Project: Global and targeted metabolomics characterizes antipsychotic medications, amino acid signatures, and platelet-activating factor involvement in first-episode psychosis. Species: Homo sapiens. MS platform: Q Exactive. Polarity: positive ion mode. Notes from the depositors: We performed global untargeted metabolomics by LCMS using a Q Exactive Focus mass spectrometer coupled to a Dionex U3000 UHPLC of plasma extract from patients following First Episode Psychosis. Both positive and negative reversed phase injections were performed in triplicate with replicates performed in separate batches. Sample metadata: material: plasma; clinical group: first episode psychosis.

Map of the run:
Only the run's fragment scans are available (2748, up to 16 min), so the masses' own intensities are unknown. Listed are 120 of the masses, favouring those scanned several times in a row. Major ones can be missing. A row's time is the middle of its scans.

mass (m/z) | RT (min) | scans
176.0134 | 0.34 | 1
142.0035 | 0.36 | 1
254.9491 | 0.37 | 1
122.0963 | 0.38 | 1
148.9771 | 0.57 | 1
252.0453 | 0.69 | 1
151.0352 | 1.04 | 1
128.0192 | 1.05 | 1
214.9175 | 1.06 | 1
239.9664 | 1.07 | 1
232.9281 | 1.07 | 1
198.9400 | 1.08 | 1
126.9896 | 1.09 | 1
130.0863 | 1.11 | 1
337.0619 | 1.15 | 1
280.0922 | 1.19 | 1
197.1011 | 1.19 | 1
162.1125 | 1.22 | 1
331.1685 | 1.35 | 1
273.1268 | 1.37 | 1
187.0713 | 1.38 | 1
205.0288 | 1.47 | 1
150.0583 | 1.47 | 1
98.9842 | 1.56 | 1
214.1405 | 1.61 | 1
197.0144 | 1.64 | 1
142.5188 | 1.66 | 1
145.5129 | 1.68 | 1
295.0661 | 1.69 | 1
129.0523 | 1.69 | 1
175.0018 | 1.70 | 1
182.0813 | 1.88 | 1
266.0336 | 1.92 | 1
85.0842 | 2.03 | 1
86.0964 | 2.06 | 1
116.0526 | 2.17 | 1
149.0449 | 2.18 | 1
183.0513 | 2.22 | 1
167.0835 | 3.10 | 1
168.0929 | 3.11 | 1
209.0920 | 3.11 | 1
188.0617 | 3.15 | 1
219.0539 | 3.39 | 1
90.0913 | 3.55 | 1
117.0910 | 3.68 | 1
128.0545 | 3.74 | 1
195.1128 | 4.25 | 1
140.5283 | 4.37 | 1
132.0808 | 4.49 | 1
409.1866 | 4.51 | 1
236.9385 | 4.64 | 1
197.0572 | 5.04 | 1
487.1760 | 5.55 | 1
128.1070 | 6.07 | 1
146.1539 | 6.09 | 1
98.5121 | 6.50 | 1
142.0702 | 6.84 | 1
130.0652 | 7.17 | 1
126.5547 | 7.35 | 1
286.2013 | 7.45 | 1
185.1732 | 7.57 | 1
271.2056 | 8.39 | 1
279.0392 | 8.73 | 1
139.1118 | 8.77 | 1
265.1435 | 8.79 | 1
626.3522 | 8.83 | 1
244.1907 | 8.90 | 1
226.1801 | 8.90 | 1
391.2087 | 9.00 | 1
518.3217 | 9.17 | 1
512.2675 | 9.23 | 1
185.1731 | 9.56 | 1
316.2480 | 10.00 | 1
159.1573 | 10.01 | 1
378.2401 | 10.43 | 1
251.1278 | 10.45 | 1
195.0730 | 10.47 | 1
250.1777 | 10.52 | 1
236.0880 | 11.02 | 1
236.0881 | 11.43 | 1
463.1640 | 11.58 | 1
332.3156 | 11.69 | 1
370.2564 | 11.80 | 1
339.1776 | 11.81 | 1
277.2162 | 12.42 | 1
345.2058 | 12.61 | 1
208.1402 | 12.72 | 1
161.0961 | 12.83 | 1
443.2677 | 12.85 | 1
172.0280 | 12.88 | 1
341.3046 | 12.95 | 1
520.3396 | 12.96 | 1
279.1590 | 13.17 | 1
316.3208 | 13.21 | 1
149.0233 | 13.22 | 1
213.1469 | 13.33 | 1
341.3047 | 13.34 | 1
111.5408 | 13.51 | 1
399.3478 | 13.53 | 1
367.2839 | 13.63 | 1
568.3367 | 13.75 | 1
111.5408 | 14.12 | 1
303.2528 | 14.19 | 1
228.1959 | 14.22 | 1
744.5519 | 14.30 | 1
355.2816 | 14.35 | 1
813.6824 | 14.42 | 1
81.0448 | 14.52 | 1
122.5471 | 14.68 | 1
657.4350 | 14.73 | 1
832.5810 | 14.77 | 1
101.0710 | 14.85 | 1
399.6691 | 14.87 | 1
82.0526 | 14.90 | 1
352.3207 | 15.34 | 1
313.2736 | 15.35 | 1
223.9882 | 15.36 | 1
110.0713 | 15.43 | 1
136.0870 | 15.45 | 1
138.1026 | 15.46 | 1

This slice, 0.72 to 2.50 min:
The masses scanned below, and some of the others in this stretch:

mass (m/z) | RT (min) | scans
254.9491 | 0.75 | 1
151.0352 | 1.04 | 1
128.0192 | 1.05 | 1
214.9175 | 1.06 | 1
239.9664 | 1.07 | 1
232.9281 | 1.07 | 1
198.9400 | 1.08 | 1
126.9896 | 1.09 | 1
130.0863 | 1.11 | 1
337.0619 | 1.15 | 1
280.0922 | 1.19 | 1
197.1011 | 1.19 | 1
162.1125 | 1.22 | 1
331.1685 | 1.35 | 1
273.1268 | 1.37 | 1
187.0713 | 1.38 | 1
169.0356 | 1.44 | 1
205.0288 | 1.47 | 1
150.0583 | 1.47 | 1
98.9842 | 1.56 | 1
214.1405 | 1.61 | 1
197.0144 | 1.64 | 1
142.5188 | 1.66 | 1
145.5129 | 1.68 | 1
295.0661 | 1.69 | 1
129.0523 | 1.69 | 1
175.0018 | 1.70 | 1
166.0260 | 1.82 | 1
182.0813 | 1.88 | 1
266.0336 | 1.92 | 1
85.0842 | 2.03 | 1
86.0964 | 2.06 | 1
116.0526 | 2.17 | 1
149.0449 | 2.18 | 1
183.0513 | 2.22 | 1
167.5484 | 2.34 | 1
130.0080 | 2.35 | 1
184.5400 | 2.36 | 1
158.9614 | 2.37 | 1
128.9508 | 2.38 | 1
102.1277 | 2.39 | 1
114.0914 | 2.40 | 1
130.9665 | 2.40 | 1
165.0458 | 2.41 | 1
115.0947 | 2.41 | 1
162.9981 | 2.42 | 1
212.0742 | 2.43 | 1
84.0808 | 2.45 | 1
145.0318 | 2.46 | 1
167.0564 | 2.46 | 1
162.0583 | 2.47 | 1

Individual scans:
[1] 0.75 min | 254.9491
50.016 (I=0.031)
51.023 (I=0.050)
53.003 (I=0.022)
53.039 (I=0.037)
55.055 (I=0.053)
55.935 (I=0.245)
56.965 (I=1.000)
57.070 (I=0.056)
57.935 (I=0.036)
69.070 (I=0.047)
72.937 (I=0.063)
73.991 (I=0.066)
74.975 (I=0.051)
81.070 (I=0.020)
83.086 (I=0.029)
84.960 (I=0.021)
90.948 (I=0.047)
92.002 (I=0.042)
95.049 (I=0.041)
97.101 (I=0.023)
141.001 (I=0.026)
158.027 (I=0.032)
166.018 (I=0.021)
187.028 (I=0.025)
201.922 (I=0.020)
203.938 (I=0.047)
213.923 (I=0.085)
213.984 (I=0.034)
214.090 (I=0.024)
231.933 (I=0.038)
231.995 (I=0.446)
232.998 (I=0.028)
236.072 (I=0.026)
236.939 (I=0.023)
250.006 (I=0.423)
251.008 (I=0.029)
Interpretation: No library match. No formula scored well.

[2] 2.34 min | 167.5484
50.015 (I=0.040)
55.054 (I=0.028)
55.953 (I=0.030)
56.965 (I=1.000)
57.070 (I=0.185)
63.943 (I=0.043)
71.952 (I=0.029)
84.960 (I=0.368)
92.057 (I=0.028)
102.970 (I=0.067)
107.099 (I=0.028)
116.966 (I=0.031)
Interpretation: Reads as inorganic or metal-containing ion. Confidence 0.80.

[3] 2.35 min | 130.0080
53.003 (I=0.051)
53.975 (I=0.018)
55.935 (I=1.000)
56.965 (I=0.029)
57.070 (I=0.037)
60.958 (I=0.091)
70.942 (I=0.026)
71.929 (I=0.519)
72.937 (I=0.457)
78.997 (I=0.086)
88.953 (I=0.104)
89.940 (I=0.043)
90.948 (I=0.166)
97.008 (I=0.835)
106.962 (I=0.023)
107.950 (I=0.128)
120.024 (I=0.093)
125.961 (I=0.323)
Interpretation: Reads as inorganic or metal-containing ion. Confidence 0.80.

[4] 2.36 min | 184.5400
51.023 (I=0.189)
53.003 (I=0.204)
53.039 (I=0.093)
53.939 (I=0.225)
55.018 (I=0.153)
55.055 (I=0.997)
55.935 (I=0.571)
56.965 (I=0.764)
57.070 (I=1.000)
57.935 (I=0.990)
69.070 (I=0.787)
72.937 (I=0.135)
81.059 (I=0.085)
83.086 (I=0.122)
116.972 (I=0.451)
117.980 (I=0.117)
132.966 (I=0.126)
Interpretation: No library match. No formula scored well.

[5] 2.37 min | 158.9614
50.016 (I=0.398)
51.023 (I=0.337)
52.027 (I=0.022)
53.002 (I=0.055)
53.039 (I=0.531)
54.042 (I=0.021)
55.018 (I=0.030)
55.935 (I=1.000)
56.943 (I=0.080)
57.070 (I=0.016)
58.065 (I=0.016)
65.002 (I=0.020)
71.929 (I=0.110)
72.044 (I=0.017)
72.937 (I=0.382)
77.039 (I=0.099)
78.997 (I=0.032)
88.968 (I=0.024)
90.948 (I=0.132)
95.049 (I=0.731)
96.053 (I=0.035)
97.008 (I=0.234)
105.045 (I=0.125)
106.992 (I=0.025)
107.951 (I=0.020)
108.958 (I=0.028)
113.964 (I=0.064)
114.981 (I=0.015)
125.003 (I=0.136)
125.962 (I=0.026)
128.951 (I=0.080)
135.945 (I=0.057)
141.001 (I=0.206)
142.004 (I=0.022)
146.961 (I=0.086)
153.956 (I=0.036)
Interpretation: Reads as salt cluster ion. Confidence 0.97.

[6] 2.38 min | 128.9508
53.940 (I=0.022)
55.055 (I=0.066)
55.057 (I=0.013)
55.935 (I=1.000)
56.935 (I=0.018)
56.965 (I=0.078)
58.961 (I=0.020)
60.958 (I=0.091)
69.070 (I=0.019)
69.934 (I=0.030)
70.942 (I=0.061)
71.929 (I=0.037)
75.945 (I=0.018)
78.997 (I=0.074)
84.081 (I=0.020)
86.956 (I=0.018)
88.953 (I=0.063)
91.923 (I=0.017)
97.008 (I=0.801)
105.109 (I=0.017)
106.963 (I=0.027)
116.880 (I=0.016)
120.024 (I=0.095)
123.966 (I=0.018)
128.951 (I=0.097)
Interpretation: Reads as iron adduct ion (FeC2H3NO2+). Confidence 0.97.

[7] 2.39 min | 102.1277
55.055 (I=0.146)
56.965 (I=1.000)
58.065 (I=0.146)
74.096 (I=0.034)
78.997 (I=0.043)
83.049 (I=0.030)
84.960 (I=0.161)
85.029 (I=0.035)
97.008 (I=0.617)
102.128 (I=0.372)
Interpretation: Likely formula C6H15N ([M+H]+, ion C6H16N+). Some main peaks are unassigned, so the spectrum may be mixed.

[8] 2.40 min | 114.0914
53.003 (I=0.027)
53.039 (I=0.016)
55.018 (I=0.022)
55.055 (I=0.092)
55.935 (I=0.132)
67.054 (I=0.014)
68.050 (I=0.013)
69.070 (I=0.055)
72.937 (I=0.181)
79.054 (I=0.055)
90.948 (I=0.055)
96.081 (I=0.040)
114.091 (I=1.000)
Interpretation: Composition C6H12NO+; not identified further.

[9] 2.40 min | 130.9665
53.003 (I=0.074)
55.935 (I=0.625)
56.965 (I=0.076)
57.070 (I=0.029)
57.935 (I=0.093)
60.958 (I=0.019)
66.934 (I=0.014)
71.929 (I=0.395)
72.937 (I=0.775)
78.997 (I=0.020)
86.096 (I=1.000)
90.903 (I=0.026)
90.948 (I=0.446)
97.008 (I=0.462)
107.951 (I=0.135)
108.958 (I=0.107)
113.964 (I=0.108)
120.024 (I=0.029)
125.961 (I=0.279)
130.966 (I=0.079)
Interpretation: Reads as inorganic or metal-containing ion. Confidence 0.80.

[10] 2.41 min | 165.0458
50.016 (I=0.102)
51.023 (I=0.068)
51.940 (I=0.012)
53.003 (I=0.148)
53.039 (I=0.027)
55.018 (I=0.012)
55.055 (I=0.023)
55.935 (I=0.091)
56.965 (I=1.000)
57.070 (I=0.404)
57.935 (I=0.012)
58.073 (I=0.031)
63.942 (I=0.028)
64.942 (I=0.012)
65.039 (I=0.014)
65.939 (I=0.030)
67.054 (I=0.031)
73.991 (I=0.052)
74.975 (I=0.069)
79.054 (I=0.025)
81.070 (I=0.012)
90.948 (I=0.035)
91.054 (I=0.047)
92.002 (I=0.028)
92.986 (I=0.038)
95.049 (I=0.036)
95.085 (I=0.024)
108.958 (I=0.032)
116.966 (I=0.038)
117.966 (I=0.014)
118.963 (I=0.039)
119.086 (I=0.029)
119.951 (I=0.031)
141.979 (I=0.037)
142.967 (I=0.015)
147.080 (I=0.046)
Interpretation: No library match. No formula scored well. Small ions: 51.023 C4H3+.

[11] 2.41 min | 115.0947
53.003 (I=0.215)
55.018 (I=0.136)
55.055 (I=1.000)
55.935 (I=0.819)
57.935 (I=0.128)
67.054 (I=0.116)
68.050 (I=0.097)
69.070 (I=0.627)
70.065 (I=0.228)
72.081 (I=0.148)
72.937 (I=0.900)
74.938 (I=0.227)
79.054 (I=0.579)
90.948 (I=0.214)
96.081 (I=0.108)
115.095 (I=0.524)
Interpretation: [M+H]+ of C6H11NO; best candidate, uncertain: Caprolactam, OC1=NCCCCC1. The selected precursor is its M+1 isotope peak. Confidence 0.67.

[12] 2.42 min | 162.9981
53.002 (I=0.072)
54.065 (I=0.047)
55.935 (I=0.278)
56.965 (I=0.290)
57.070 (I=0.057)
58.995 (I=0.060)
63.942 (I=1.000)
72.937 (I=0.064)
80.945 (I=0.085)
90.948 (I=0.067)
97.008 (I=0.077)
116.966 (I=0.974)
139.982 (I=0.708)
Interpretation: Reads as inorganic or metal-containing ion. Confidence 0.80.

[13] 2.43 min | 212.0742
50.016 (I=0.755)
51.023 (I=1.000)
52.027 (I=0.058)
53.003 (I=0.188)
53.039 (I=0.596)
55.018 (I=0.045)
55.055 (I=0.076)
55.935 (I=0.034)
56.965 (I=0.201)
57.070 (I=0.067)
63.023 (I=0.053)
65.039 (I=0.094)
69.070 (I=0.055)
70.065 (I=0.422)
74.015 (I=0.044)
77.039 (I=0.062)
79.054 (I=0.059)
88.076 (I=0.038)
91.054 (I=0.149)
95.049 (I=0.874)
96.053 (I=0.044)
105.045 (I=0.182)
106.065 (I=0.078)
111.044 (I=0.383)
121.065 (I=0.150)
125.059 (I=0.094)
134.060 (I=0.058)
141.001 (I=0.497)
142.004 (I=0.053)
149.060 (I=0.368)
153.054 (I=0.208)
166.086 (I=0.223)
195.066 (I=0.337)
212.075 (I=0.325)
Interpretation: Ion formula probably C10H14NO2S+. Confidence 0.69.
Ranked candidates for C10H13NO2S [M+H]+:
  26% 1-(benzenesulfonyl)pyrrolidine, O=S(=O)(c1ccccc1)N1CCCC1
  74% something else

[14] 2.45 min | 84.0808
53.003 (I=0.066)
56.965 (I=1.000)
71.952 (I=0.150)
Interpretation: Composition C5H10N+; not identified further. A better scan would help confirm this. Some main peaks are unassigned, so the spectrum may be mixed.

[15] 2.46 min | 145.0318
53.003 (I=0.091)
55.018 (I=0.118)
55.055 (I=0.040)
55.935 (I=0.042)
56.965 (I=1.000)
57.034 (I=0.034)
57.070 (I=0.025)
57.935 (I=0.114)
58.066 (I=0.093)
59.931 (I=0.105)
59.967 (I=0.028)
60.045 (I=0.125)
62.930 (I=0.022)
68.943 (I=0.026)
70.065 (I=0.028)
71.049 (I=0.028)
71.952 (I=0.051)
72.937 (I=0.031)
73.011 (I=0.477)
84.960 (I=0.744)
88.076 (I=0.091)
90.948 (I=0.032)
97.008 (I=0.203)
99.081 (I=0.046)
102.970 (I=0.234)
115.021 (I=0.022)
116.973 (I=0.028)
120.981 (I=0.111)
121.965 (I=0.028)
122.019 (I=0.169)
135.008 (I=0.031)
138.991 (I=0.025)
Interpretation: Composition C6H9O2S+; not identified further. Another ion of the same compound would help confirm this. Some main peaks are unassigned, so the spectrum may be mixed.

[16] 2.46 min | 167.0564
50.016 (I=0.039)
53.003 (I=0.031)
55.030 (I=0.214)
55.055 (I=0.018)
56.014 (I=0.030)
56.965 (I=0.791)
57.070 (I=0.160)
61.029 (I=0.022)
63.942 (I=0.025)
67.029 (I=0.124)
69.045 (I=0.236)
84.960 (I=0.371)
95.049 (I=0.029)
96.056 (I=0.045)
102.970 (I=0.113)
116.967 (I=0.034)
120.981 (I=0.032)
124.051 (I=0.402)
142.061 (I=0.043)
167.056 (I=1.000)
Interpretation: Likely formula C6H6N4O2 ([M+H]+, ion C6H7N4O2+).

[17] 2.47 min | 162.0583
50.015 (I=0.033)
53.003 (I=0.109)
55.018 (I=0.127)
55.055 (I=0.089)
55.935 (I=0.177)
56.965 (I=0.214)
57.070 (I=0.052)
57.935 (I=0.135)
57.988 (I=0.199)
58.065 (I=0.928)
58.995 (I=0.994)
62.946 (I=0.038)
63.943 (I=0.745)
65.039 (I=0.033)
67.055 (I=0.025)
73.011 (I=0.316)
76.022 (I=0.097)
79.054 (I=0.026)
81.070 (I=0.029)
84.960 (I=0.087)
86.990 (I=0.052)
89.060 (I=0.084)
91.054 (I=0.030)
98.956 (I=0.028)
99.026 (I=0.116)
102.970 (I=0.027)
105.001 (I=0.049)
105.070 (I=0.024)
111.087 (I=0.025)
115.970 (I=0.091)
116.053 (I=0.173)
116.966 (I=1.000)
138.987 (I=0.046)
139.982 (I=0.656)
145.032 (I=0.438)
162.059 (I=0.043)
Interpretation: Likely formula C6H11NO2S ([M+H]+, ion C6H12NO2S+). Confidence 0.99. Class: Carboxylic acids and derivatives.

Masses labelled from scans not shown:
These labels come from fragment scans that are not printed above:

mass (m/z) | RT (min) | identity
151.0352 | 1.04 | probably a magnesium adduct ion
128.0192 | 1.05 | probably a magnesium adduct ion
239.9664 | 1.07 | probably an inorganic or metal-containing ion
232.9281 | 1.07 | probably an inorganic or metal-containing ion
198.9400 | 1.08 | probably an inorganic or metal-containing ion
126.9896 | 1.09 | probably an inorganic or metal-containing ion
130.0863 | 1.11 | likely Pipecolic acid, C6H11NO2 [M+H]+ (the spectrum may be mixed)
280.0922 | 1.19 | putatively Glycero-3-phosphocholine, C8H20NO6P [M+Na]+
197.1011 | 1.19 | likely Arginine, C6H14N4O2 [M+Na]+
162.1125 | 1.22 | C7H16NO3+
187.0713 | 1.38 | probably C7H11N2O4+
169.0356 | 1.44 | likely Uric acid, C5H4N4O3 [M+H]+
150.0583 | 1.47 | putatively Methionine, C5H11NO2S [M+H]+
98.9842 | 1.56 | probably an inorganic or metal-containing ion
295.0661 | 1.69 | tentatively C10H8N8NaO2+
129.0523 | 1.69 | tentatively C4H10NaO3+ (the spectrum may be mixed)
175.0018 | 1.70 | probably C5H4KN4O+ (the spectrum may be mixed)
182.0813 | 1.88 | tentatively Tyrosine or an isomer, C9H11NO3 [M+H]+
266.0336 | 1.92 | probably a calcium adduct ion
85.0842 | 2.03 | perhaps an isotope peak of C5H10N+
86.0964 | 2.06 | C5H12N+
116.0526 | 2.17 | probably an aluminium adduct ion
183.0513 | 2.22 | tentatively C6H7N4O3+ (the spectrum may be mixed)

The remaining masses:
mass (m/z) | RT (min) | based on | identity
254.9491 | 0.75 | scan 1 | unlabelled
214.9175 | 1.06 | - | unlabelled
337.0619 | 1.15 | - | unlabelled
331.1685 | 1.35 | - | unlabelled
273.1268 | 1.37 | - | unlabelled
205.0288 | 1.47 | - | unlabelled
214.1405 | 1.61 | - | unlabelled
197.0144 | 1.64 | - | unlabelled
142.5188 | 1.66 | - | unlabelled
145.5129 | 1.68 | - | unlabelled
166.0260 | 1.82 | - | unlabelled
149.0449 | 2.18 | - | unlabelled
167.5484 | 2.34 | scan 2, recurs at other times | probably an inorganic or metal-containing ion (perhaps background, or a peak's tail)
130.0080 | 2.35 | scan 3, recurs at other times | probably an inorganic or metal-containing ion (perhaps background, or a peak's tail)
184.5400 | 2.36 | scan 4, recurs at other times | unlabelled (perhaps background, or a peak's tail)
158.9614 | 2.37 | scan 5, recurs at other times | probably a salt cluster ion (perhaps background, or a peak's tail)
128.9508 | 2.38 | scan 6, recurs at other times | probably an iron adduct ion (perhaps background, or a peak's tail)
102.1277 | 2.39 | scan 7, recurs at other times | probably C6H15N [M+H]+ (the spectrum may be mixed) (perhaps background, or a peak's tail)
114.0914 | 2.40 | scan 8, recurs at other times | probably C6H12NO+ (perhaps background, or a peak's tail)
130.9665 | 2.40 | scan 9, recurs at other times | probably an inorganic or metal-containing ion (perhaps background, or a peak's tail)
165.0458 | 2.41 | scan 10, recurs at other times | unlabelled (perhaps background, or a peak's tail)
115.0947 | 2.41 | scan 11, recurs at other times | perhaps an isotope peak of C6H12NO+ (perhaps background, or a peak's tail)
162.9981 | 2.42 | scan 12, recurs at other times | probably an inorganic or metal-containing ion (perhaps background, or a peak's tail)
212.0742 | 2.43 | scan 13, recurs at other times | tentatively C10H14NO2S+ (perhaps background, or a peak's tail)
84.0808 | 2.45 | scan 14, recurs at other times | probably C5H10N+ (the spectrum may be mixed) (perhaps background, or a peak's tail)
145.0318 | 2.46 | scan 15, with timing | probably [M+H-NH3]+ of the molecule that gives 162.0583 (C6H11NO2S)
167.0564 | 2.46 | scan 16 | probably C6H6N4O2 [M+H]+
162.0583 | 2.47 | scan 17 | probably C6H11NO2S [M+H]+

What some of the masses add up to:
- At 2.47 min, 2 masses probably come from one molecule, C6H11NO2S: 162.0583 [M+H]+ and 145.0318 [M+H-NH3]+.